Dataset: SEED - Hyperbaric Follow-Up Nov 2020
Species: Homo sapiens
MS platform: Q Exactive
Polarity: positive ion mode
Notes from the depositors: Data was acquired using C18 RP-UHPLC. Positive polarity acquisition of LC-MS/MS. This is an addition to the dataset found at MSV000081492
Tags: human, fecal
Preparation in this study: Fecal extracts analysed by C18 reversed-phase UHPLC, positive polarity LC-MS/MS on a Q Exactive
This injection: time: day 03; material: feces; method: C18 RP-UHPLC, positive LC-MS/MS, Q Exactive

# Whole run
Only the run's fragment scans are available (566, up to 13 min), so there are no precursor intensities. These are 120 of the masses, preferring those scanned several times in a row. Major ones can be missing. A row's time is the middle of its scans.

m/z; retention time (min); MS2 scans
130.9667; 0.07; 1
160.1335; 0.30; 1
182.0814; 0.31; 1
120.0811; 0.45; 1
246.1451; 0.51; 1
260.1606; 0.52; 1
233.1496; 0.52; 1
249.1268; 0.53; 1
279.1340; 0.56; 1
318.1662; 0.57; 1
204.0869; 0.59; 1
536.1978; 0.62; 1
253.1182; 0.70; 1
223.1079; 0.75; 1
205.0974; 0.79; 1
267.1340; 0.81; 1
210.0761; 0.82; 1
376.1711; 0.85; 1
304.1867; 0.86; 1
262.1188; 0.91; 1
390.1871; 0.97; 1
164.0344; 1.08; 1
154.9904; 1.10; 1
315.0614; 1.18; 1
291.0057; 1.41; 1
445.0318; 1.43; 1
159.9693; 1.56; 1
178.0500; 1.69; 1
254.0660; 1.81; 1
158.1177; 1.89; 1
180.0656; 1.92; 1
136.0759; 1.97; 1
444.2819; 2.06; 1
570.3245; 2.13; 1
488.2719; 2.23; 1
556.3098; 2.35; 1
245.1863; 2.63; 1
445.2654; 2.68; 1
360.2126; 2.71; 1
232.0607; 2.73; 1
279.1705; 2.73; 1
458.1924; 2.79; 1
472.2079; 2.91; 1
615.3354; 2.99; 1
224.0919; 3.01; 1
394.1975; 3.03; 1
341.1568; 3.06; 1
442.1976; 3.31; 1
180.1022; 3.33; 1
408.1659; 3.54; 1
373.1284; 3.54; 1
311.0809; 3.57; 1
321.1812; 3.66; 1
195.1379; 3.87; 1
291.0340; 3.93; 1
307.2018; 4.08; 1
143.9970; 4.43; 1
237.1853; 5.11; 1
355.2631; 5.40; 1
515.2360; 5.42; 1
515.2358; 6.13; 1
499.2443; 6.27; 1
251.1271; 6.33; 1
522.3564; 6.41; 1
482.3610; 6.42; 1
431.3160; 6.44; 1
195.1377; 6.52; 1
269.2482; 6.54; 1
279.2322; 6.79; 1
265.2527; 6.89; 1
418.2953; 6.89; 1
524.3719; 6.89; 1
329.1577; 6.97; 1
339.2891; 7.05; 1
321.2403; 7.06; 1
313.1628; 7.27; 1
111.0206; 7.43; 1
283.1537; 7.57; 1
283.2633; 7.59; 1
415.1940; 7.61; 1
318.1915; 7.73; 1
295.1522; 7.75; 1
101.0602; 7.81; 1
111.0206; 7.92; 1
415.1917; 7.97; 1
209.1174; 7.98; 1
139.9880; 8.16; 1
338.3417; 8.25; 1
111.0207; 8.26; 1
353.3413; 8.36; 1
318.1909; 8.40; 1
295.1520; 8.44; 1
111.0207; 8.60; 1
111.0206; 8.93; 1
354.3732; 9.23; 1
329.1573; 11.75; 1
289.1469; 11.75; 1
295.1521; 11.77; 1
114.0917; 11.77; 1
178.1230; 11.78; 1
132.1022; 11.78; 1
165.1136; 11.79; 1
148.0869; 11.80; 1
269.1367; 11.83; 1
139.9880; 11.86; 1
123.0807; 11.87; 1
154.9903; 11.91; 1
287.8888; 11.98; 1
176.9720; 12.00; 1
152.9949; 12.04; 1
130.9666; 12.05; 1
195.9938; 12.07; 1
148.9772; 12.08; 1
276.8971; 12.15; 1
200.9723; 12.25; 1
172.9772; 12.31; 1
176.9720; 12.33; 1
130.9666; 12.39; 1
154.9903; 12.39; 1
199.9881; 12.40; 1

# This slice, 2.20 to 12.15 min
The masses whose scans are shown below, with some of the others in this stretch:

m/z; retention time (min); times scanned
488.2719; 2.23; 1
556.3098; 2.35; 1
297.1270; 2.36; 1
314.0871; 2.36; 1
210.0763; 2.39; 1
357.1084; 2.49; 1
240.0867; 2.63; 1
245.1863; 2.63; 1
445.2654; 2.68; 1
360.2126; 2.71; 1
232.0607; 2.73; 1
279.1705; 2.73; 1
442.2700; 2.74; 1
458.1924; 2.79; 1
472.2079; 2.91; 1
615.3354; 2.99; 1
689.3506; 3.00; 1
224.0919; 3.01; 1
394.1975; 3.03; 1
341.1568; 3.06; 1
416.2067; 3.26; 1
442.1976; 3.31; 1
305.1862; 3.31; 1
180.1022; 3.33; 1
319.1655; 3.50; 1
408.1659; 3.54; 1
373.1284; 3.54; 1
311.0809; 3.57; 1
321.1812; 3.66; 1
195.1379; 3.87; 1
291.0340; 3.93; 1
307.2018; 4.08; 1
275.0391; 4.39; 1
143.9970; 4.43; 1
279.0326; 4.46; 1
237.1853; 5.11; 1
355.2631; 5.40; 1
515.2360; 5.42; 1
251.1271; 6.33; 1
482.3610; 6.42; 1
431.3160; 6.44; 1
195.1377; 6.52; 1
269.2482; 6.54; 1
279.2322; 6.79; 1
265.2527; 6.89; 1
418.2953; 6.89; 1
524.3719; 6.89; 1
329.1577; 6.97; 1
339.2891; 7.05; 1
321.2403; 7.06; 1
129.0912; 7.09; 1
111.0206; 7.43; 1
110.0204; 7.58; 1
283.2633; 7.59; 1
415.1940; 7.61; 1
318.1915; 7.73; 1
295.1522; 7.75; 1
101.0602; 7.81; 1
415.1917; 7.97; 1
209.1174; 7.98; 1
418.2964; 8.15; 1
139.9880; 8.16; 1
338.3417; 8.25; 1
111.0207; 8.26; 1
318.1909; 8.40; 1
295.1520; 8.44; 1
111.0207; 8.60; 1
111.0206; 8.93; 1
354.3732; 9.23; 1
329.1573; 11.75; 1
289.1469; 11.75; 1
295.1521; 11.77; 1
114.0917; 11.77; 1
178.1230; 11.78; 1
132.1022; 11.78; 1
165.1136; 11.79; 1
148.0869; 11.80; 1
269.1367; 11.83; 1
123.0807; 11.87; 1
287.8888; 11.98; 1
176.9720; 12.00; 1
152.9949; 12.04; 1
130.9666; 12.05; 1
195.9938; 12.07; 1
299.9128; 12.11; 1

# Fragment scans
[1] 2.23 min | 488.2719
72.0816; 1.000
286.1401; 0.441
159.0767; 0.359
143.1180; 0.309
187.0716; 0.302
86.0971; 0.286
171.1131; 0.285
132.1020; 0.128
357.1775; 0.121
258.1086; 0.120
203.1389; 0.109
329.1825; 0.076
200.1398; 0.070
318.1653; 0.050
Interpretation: Likely formula C21H37N5O8 ([M+H]+, ion C21H38N5O8+). Likely class: Carboxylic acids and derivatives.
Peaks: m/z 72.0816 C4H10N+; m/z 86.0971 C5H12N+; m/z 132.1020 C6H14NO2+; m/z 143.1180 C7H15N2O+; m/z 159.0767 C6H11N2O3+; m/z 171.1131 C8H15N2O2+; m/z 187.0716 C7H11N2O4+; m/z 200.1398 C9H18N3O2+; m/z 203.1389 C9H19N2O3+; m/z 258.1086 C10H16N3O5+; m/z 286.1401 C12H20N3O5+; m/z 329.1825 C14H25N4O5+; m/z 357.1775 C15H25N4O6+
Possible structures for C21H37N5O8 [M+H]+ (probability): CC(C)CC(NC(=O)C(C)NC(=O)C(CC(=O)O)NC(=O)C(C)NC(=O)C(N)C(C)C)C(=O)O (in silico) (0.10); not listed (0.90)

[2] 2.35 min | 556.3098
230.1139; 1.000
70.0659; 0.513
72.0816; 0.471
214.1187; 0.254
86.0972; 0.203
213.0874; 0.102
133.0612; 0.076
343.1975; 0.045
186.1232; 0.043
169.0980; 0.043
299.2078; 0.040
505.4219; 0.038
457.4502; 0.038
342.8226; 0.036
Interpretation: Likely formula C24H41N7O8 ([M+H]+, ion C24H42N7O8+). Likely class: Polypeptides.
Peaks: m/z 70.0659 C4H8N+; m/z 72.0816 C4H10N+; m/z 86.0972 C5H12N+; m/z 133.0612 C4H9N2O3+; m/z 169.0980 C8H13N2O2+; m/z 213.0874 C9H13N2O4+; m/z 214.1187 C9H16N3O3+; m/z 230.1139 C9H16N3O4+; m/z 343.1975 C15H27N4O5+

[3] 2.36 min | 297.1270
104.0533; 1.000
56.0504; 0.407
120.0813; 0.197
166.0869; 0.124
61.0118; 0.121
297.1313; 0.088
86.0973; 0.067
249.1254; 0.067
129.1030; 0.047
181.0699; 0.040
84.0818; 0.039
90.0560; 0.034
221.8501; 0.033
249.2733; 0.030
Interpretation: Putatively H-Met-Phe-OH (C14H20N2O3S, [M+H]+): CSCCC(N)C(=O)NC(Cc1ccccc1)C(=O)O.
Peaks: m/z 56.0504 C3H6N+; m/z 61.0118 C2H5S+; m/z 84.0818 C5H10N+; m/z 86.0973 C5H12N+; m/z 104.0533 C4H10NS+ (piece *C(N)CCSC); m/z 120.0813 C8H10N+ phenylalanine immonium; m/z 166.0869 C9H12NO2+ (piece *NC(Cc1ccccc1)C(=O)O)

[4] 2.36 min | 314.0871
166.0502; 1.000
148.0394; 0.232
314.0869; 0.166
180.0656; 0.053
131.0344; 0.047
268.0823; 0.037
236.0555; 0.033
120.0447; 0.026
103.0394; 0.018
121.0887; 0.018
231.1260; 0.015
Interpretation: [M+H]+ of C13H15NO8; a weak lead is CC(O)(CC(Nc1cc(C(=O)O)ccc1O)C(=O)O)C(=O)O or something close to it. Likely class: Carboxylic acids and derivatives.
Peaks: m/z 131.0344 C5H7O4+; m/z 148.0394 C8H6NO2+; m/z 166.0502 C8H8NO3+; m/z 180.0656 C9H10NO3+; m/z 314.0869 C13H16NO8+ precursor
Possible structures for C13H15NO8 [M+H]+ (probability): CC(O)(CC(Nc1cc(C(=O)O)ccc1O)C(=O)O)C(=O)O (0.37); not listed (0.63)

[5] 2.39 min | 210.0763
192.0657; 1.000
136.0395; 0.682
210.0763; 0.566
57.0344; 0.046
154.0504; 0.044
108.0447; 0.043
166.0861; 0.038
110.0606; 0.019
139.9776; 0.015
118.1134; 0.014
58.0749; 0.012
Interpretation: [M+H]+ of C10H11NO4, probably 2-hydroxy-5-(propanoylamino)benzoic acid, CCC(=O)Nc1ccc(O)c(C(=O)O)c1. Likely class: Benzene and substituted derivatives.
Peaks: m/z 57.0344 C3H5O+; m/z 108.0447 C6H6NO+; m/z 136.0395 C7H6NO2+; m/z 154.0504 C7H8NO3+ (piece *Nc1ccc(O)c(C(=O)O)c1); m/z 192.0657 C10H10NO3+; m/z 210.0763 C10H12NO4+ precursor
Possible structures for C10H11NO4 [M+H]+ (probability): 2-hydroxy-5-(propanoylamino)benzoic acid, CCC(=O)Nc1ccc(O)c(C(=O)O)c1 (0.75); 5-amino-2-hydroxy-3-propanoylbenzoic acid, CCC(=O)c1cc(N)cc(C(=O)O)c1O (0.05); not listed (0.20)

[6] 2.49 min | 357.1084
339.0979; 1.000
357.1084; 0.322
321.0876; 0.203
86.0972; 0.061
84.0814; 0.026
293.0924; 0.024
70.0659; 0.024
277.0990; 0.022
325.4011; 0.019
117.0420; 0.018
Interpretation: Likely formula C18H16N2O6 ([M+H]+, ion C18H17N2O6+).
Peaks: m/z 321.0876 C18H13N2O4+; m/z 339.0979 C18H15N2O5+; m/z 357.1084 C18H17N2O6+ precursor

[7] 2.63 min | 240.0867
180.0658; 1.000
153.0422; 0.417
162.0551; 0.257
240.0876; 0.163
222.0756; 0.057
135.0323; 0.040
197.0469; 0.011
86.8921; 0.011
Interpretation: Likely formula C11H13NO5 ([M+H]+, ion C11H14NO5+). Likely class: Carboxylic acids and derivatives.
Peaks: m/z 153.0422 C7H7NO3+•; m/z 162.0551 C9H8NO2+; m/z 180.0658 C9H10NO3+; m/z 222.0756 C11H12NO4+; m/z 240.0876 C11H14NO5+ precursor
Possible structures for C11H13NO5 [M+H]+ (probability): COC(=O)C(C)Nc1cc(C(=O)O)ccc1O (in silico) (0.20); not listed (0.80)

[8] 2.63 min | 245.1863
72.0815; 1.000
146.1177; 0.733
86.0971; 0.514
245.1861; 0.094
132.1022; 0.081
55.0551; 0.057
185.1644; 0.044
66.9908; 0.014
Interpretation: Likely formula C12H24N2O3 ([M+H]+, ion C12H25N2O3+). Likely class: Carboxylic acids and derivatives.
Peaks: m/z 55.0551 C4H7+; m/z 72.0815 C4H10N+; m/z 86.0971 C5H12N+; m/z 132.1022 C6H14NO2+; m/z 146.1177 C7H16NO2+; m/z 185.1644 C10H21N2O+; m/z 245.1861 C12H25N2O3+ precursor

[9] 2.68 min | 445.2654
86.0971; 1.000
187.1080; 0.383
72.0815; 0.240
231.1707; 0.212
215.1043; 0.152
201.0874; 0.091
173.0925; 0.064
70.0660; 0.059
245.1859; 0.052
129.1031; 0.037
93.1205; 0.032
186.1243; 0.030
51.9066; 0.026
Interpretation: Likely formula C20H36N4O7 ([M+H]+, ion C20H37N4O7+).
Peaks: m/z 70.0660 C4H8N+; m/z 72.0815 C4H10N+; m/z 86.0971 C5H12N+; m/z 173.0925 C7H13N2O3+; m/z 187.1080 C8H15N2O3+; m/z 201.0874 C8H13N2O4+; m/z 231.1707 C11H23N2O3+; m/z 245.1859 C12H25N2O3+

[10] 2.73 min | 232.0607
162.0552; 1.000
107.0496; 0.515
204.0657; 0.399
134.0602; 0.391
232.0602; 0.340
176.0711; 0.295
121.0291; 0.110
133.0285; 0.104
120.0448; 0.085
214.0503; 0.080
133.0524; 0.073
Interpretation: Ion formula C12H10NO4+; adduct and structure open.
Peaks: m/z 107.0496 C7H7O+; m/z 120.0448 C7H6NO+; m/z 121.0291 C7H5O2+; m/z 133.0285 C8H5O2+; m/z 134.0602 C8H8NO+; m/z 162.0552 C9H8NO2+; m/z 176.0711 C10H10NO2+; m/z 204.0657 C11H10NO3+; m/z 214.0503 C12H8NO3+; m/z 232.0602 C12H10NO4+ precursor

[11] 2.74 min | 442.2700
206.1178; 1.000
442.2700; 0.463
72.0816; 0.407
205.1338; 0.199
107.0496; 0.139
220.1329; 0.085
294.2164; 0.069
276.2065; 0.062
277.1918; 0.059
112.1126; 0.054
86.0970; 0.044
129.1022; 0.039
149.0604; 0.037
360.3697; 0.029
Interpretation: Likely formula C25H35N3O4 ([M+H]+, ion C25H36N3O4+). Likely class: Phenols.
Peaks: m/z 72.0816 C4H10N+; m/z 86.0970 C5H12N+; m/z 107.0496 C7H7O+; m/z 112.1126 C7H14N+; m/z 205.1338 C12H17N2O+; m/z 206.1178 C12H16NO2+; m/z 220.1329 C13H18NO2+; m/z 277.1918 C16H25N2O2+; m/z 442.2700 C25H36N3O4+ precursor
Possible structures for C25H35N3O4 [M+H]+ (probability): NCCCCN(CCCNC(=O)CCc1ccc(O)cc1)C(=O)CCc1ccc(O)cc1 (in silico) (0.17); O=C(CCc1ccc(O)cc1)NCCCCNCCCNC(=O)CCc1ccc(O)cc1 (in silico) (0.03); not listed (0.80)

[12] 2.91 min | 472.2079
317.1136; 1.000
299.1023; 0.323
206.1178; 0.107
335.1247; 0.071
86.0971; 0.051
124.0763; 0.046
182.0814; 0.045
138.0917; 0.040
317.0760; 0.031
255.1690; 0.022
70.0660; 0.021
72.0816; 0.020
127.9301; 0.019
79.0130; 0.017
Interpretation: Tentative composition C24H30N3O7+.
Peaks: m/z 86.0971 C5H12N+; m/z 124.0763 C7H10NO+; m/z 138.0917 C8H12NO+; m/z 182.0814 C9H12NO3+; m/z 206.1178 C12H16NO2+; m/z 317.1136 C16H17N2O5+; m/z 335.1247 C16H19N2O6+

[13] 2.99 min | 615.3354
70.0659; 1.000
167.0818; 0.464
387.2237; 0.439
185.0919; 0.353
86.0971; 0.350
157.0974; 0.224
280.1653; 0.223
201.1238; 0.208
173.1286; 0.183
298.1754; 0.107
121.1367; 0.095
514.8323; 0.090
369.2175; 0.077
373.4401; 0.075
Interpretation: Likely formula C27H46N6O10 ([M+H]+, ion C27H47N6O10+). Likely class: Polypeptides.
Peaks: m/z 70.0659 C4H8N+; m/z 86.0971 C5H12N+; m/z 157.0974 C7H13N2O2+; m/z 167.0818 C8H11N2O2+; m/z 173.1286 C8H17N2O2+; m/z 185.0919 C8H13N2O3+; m/z 201.1238 C9H17N2O3+; m/z 280.1653 C12H20N6O2+•; m/z 298.1754 C12H22N6O3+•

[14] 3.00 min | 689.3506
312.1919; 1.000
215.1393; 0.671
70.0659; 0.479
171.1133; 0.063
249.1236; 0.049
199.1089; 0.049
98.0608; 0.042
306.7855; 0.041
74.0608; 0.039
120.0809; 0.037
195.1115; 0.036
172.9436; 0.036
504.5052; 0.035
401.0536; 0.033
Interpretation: Likely formula C33H48N6O10 ([M+H]+, ion C33H49N6O10+).
Peaks: m/z 70.0659 C4H8N+; m/z 98.0608 C5H8NO+; m/z 171.1133 C8H15N2O2+; m/z 199.1089 C9H15N2O3+; m/z 215.1393 C10H19N2O3+; m/z 249.1236 C13H17N2O3+; m/z 312.1919 C15H26N3O4+
Possible structures for C33H48N6O10 [M+H]+ (probability): CC(C)C(NC(=O)C1CCCN1C(=O)C1CCCN1C(=O)C(NC(=O)C(Cc1ccccc1)NC(=O)C(N)CCC(=O)O)C(C)O)C(=O)O (in silico) (0.21); not listed (0.79)

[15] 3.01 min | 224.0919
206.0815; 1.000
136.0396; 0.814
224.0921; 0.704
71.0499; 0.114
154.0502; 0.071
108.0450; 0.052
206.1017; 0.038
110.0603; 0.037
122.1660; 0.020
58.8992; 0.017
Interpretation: Likely formula C11H13NO4 ([M+H]+, ion C11H14NO4+). Likely class: Benzene and substituted derivatives.
Peaks: m/z 71.0499 C4H7O+; m/z 108.0450 C6H6NO+; m/z 136.0396 C7H6NO2+; m/z 154.0502 C7H8NO3+; m/z 206.0815 C11H12NO3+; m/z 224.0921 C11H14NO4+ precursor
Possible structures for C11H13NO4 [M+H]+ (probability): 5-(butanoylamino)-2-hydroxybenzoic acid, CCCC(=O)Nc1ccc(O)c(C(=O)O)c1 (0.47); 2-hydroxy-5-(2-methylpropanoylamino)benzoic acid, CC(C)C(=O)Nc1ccc(O)c(C(=O)O)c1 (0.07); not listed (0.46)

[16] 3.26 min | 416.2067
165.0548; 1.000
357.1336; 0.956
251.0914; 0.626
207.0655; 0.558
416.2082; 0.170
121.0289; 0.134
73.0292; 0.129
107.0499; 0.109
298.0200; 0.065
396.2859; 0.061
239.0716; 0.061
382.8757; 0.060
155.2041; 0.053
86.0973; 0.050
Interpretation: Tentative composition C23H30NO6+.
Peaks: m/z 73.0292 C3H5O2+; m/z 86.0973 C5H12N+; m/z 107.0499 C7H7O+; m/z 121.0289 C7H5O2+; m/z 165.0548 C9H9O3+; m/z 207.0655 C11H11O4+; m/z 239.0716 C15H11O3+; m/z 251.0914 C13H15O5+; m/z 357.1336 C20H21O6+; m/z 416.2082 C23H30NO6+ precursor

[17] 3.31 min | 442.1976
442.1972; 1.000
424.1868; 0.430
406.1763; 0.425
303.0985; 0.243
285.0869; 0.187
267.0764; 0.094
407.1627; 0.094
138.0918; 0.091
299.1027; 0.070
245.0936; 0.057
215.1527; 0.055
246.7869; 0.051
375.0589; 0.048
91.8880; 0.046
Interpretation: Likely formula C23H27N3O6 ([M+H]+, ion C23H28N3O6+).
Peaks: m/z 138.0918 C8H12NO+; m/z 245.0936 C13H13N2O3+; m/z 267.0764 C15H11N2O3+; m/z 285.0869 C15H13N2O4+; m/z 299.1027 C16H15N2O4+; m/z 303.0985 C15H15N2O5+; m/z 406.1763 C23H24N3O4+; m/z 424.1868 C23H26N3O5+; m/z 442.1972 C23H28N3O6+ precursor

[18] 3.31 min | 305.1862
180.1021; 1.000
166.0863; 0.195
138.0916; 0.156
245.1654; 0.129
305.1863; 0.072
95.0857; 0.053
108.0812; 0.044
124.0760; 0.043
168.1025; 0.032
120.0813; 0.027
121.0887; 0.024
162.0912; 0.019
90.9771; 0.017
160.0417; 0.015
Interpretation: Ion formula C17H25N2O3+; adduct and structure open.
Peaks: m/z 95.0857 C7H11+; m/z 108.0812 C7H10N+; m/z 124.0760 C7H10NO+; m/z 138.0916 C8H12NO+; m/z 166.0863 C9H12NO2+; m/z 180.1021 C10H14NO2+; m/z 245.1654 C15H21N2O+; m/z 305.1863 C17H25N2O3+ precursor

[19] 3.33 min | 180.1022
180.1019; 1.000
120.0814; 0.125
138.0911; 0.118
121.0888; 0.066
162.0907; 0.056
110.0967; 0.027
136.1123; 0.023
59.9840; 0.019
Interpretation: Ion formula C10H14NO2+; adduct and structure open.
Peaks: m/z 110.0967 C7H12N+; m/z 120.0814 C8H10N+; m/z 121.0888 C8H11N+•; m/z 136.1123 C9H14N+; m/z 138.0911 C8H12NO+; m/z 180.1019 C10H14NO2+ precursor

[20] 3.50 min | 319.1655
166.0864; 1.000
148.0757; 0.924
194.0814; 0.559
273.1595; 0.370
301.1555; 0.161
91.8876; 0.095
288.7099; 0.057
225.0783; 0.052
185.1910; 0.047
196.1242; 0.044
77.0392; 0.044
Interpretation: Likely formula C17H22N2O4 ([M+H]+, ion C17H23N2O4+).
Peaks: m/z 77.0392 C6H5+; m/z 148.0757 C9H10NO+; m/z 166.0864 C9H12NO2+; m/z 194.0814 C10H12NO3+; m/z 273.1595 C16H21N2O2+; m/z 301.1555 C17H21N2O3+

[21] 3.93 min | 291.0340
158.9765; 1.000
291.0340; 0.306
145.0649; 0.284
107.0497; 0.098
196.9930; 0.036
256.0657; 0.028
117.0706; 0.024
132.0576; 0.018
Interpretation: Tentative composition C16H13Cl2O+.
Peaks: m/z 107.0497 C7H7O+; m/z 145.0649 C10H9O+; m/z 158.9765 C7H5Cl2+; m/z 291.0340 C16H13Cl2O+ precursor

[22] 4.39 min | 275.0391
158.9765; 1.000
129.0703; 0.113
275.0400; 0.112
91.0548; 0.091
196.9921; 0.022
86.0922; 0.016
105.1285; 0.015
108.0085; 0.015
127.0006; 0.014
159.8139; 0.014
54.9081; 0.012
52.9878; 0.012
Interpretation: Tentative composition C16H13Cl2+.
Peaks: m/z 91.0548 C7H7+; m/z 129.0703 C10H9+; m/z 158.9765 C7H5Cl2+; m/z 275.0400 C16H13Cl2+ precursor

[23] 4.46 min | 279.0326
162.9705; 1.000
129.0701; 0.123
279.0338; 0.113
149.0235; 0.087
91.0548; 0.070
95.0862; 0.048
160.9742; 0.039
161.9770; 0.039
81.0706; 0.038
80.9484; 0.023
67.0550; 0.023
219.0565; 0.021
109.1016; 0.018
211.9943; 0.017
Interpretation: Ranked ion formulas (unconfirmed): C13H11O5S+ 0.79. If right, neutral C13H10O5S, [M+H]+. If C13H11O5S+: fragments: 162.9705 C4H3O5S+, 149.0235 C8H5O3+, 129.0701 C10H9+, 91.0548 C7H7+. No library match.

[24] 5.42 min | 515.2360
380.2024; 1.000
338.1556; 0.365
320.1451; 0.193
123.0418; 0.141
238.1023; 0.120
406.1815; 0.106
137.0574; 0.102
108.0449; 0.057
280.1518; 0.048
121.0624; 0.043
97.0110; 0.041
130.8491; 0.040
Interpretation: Likely formula C31H31FN2O4 ([M+H]+, ion C31H32FN2O4+).
Peaks: m/z 238.1023 C16H13FN+
Possible structures for C31H31FN2O4 [M+H]+ (probability): CC(C)c1c(C(=O)Nc2ccc(O)cc2)c(-c2ccccc2)c(-c2ccc(F)cc2)n1CCCCC(=O)O (in silico) (0.16); not listed (0.84)

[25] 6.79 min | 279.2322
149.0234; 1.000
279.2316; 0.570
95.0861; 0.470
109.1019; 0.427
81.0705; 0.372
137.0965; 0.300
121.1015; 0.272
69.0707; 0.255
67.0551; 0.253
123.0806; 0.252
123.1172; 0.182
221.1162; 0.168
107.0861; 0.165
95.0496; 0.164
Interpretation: Ion formula C18H31O2+; adduct and structure open.
Peaks: m/z 67.0551 C5H7+; m/z 69.0707 C5H9+; m/z 81.0705 C6H9+; m/z 95.0496 C6H7O+; m/z 95.0861 C7H11+; m/z 107.0861 C8H11+; m/z 109.1019 C8H13+; m/z 121.1015 C9H13+; m/z 123.0806 C8H11O+; m/z 123.1172 C9H15+; m/z 137.0965 C9H13O+; m/z 279.2316 C18H31O2+ precursor

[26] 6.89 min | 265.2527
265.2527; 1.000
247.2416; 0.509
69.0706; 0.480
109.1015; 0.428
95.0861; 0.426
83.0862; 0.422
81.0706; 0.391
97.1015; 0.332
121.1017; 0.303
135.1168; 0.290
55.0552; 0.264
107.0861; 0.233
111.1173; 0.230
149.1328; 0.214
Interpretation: Ion formula C18H33O+; adduct and structure open. Likely class: Fatty Acyls.
Peaks: m/z 55.0552 C4H7+; m/z 69.0706 C5H9+; m/z 81.0706 C6H9+; m/z 83.0862 C6H11+; m/z 95.0861 C7H11+; m/z 97.1015 C7H13+; m/z 107.0861 C8H11+; m/z 109.1015 C8H13+; m/z 111.1173 C8H15+; m/z 121.1017 C9H13+; m/z 135.1168 C10H15+; m/z 149.1328 C11H17+; m/z 265.2527 C18H33O+ precursor

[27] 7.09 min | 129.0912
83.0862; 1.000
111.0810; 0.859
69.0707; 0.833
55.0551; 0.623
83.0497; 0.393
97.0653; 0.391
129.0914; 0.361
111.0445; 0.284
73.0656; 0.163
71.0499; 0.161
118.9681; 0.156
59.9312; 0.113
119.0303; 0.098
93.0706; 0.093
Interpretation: Likely formula C7H12O2 ([M+H]+, ion C7H13O2+).
Peaks: m/z 55.0551 C4H7+; m/z 69.0707 C5H9+; m/z 71.0499 C4H7O+; m/z 73.0656 C4H9O+; m/z 83.0497 C5H7O+; m/z 83.0862 C6H11+; m/z 93.0706 C7H9+; m/z 97.0653 C6H9O+; m/z 111.0810 C7H11O+; m/z 129.0914 C7H13O2+ precursor

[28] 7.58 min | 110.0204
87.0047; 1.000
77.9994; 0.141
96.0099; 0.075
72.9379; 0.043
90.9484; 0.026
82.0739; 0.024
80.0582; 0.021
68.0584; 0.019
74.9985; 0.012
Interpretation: Likely inorganic or metal-containing ion. This scan alone may not settle the call.

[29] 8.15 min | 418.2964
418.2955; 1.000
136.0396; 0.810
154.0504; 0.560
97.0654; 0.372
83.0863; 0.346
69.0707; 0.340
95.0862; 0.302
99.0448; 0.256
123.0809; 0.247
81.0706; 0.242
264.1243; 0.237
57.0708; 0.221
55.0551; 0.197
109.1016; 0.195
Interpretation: Tentatively the lipid FA 18:1 amide of 5-aminosalicylic acid (C25H39NO4, [M+H]+).
Peaks: m/z 55.0551 C4H7+; m/z 57.0708 C4H9+; m/z 69.0707 C5H9+; m/z 81.0706 C6H9+; m/z 83.0863 C6H11+; m/z 95.0862 C7H11+; m/z 97.0654 C6H9O+; m/z 99.0448 C5H7O2+; m/z 109.1016 C8H13+; m/z 123.0809 C8H11O+; m/z 136.0396 C7H6NO2+; m/z 154.0504 C7H8NO3+; m/z 264.1243 C14H18NO4+; m/z 418.2955 C25H40NO4+ precursor

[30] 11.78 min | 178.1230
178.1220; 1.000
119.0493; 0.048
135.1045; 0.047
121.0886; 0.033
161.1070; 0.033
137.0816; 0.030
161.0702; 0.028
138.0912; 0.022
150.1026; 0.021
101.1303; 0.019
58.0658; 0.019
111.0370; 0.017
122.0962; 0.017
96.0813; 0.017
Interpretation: Likely formula C11H15NO ([M+H]+, ion C11H16NO+).
Peaks: m/z 58.0658 C3H8N+; m/z 96.0813 C6H10N+; m/z 119.0493 C8H7O+; m/z 121.0886 C8H11N+•; m/z 122.0962 C8H12N+; m/z 135.1045 C9H13N+•; m/z 138.0912 C8H12NO+; m/z 178.1220 C11H16NO+ precursor

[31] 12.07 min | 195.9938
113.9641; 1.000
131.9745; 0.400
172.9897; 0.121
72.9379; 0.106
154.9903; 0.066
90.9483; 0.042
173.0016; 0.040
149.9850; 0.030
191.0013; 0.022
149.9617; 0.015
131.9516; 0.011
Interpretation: Likely inorganic or metal-containing ion.

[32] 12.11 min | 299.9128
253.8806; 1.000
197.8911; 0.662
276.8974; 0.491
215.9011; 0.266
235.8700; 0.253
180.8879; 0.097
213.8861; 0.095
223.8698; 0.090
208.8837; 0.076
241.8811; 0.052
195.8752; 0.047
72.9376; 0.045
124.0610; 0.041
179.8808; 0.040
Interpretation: Likely inorganic or metal-containing ion.

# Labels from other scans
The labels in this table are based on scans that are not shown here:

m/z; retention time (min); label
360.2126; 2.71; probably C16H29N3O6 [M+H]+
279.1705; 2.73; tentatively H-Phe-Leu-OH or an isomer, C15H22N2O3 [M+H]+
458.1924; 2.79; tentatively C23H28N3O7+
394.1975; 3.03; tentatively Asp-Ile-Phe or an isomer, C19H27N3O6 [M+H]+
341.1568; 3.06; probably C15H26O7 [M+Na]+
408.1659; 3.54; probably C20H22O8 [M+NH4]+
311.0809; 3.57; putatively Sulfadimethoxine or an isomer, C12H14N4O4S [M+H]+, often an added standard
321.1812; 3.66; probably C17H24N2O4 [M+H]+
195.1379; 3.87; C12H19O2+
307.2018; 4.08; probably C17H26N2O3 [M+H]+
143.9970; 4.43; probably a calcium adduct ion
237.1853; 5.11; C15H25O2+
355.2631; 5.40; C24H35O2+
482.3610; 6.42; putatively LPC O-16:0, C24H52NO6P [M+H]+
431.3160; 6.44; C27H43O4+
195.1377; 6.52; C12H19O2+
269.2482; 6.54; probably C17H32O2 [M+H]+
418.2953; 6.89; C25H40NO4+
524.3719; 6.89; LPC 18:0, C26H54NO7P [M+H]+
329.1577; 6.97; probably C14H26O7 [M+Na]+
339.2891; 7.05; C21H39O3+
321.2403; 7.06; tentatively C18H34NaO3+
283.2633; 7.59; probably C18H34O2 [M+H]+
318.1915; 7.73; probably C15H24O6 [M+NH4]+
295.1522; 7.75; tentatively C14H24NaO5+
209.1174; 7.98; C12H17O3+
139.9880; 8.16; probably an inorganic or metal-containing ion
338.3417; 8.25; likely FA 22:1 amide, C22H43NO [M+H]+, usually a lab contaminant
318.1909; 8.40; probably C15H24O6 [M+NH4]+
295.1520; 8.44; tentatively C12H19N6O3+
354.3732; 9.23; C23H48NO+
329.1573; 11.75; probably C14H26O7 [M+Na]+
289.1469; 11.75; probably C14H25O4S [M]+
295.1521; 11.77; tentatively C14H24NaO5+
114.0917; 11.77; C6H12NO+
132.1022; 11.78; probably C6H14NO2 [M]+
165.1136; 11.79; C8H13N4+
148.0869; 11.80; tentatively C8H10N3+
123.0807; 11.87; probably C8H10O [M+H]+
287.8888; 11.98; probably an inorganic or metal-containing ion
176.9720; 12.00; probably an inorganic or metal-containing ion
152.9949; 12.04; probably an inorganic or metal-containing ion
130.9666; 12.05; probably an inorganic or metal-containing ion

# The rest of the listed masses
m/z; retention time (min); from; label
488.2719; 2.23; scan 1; probably C21H37N5O8 [M+H]+
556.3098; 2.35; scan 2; probably C24H41N7O8 [M+H]+
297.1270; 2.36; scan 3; putatively H-Met-Phe-OH, C14H20N2O3S [M+H]+
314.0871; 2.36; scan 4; tentatively CC(O)(CC(Nc1cc(C(=O)O)ccc1O)C(=O)O)C(=O)O or an isomer, C13H15NO8 [M+H]+
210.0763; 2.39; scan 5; likely 2-hydroxy-5-(propanoylamino)benzoic acid, C10H11NO4 [M+H]+
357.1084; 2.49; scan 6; probably C18H16N2O6 [M+H]+
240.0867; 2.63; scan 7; probably C11H13NO5 [M+H]+
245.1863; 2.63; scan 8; probably C12H24N2O3 [M+H]+
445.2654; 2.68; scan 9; probably C20H36N4O7 [M+H]+
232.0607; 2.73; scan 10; C12H10NO4+
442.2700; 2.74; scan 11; probably C25H35N3O4 [M+H]+
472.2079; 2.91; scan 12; tentatively C24H30N3O7+
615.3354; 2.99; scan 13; probably C27H46N6O10 [M+H]+
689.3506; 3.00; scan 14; probably C33H48N6O10 [M+H]+
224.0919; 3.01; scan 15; probably C11H13NO4 [M+H]+
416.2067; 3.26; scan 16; tentatively C23H30NO6+
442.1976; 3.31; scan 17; probably C23H27N3O6 [M+H]+
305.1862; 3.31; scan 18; C17H25N2O3+
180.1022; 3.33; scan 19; C10H14NO2+
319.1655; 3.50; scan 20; probably C17H22N2O4 [M+H]+
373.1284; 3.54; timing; probably [M+H-H2O]+ of the molecule that gives 408.1659 (C20H22O8)
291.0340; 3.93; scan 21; tentatively C16H13Cl2O+
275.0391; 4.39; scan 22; tentatively C16H13Cl2+
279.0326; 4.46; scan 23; unknown
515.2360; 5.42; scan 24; probably C31H31FN2O4 [M+H]+
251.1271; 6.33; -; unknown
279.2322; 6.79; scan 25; C18H31O2+
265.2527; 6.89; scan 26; C18H33O+
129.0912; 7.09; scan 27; probably C7H12O2 [M+H]+
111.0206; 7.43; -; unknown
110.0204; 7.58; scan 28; probably an inorganic or metal-containing ion
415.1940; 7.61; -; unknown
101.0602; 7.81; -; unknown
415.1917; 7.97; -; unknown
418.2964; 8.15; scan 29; tentatively FA 18:1 amide of 5-aminosalicylic acid, C25H39NO4 [M+H]+
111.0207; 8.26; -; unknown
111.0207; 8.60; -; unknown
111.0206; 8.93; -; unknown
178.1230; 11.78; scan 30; probably C11H15NO [M+H]+
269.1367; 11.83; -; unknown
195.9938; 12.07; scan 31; probably an inorganic or metal-containing ion
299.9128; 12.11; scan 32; probably an inorganic or metal-containing ion

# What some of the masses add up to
- At 3.54 min, 2 masses probably come from one molecule, C20H22O8: 408.1659 [M+NH4]+ and 373.1284 [M+H-H2O]+.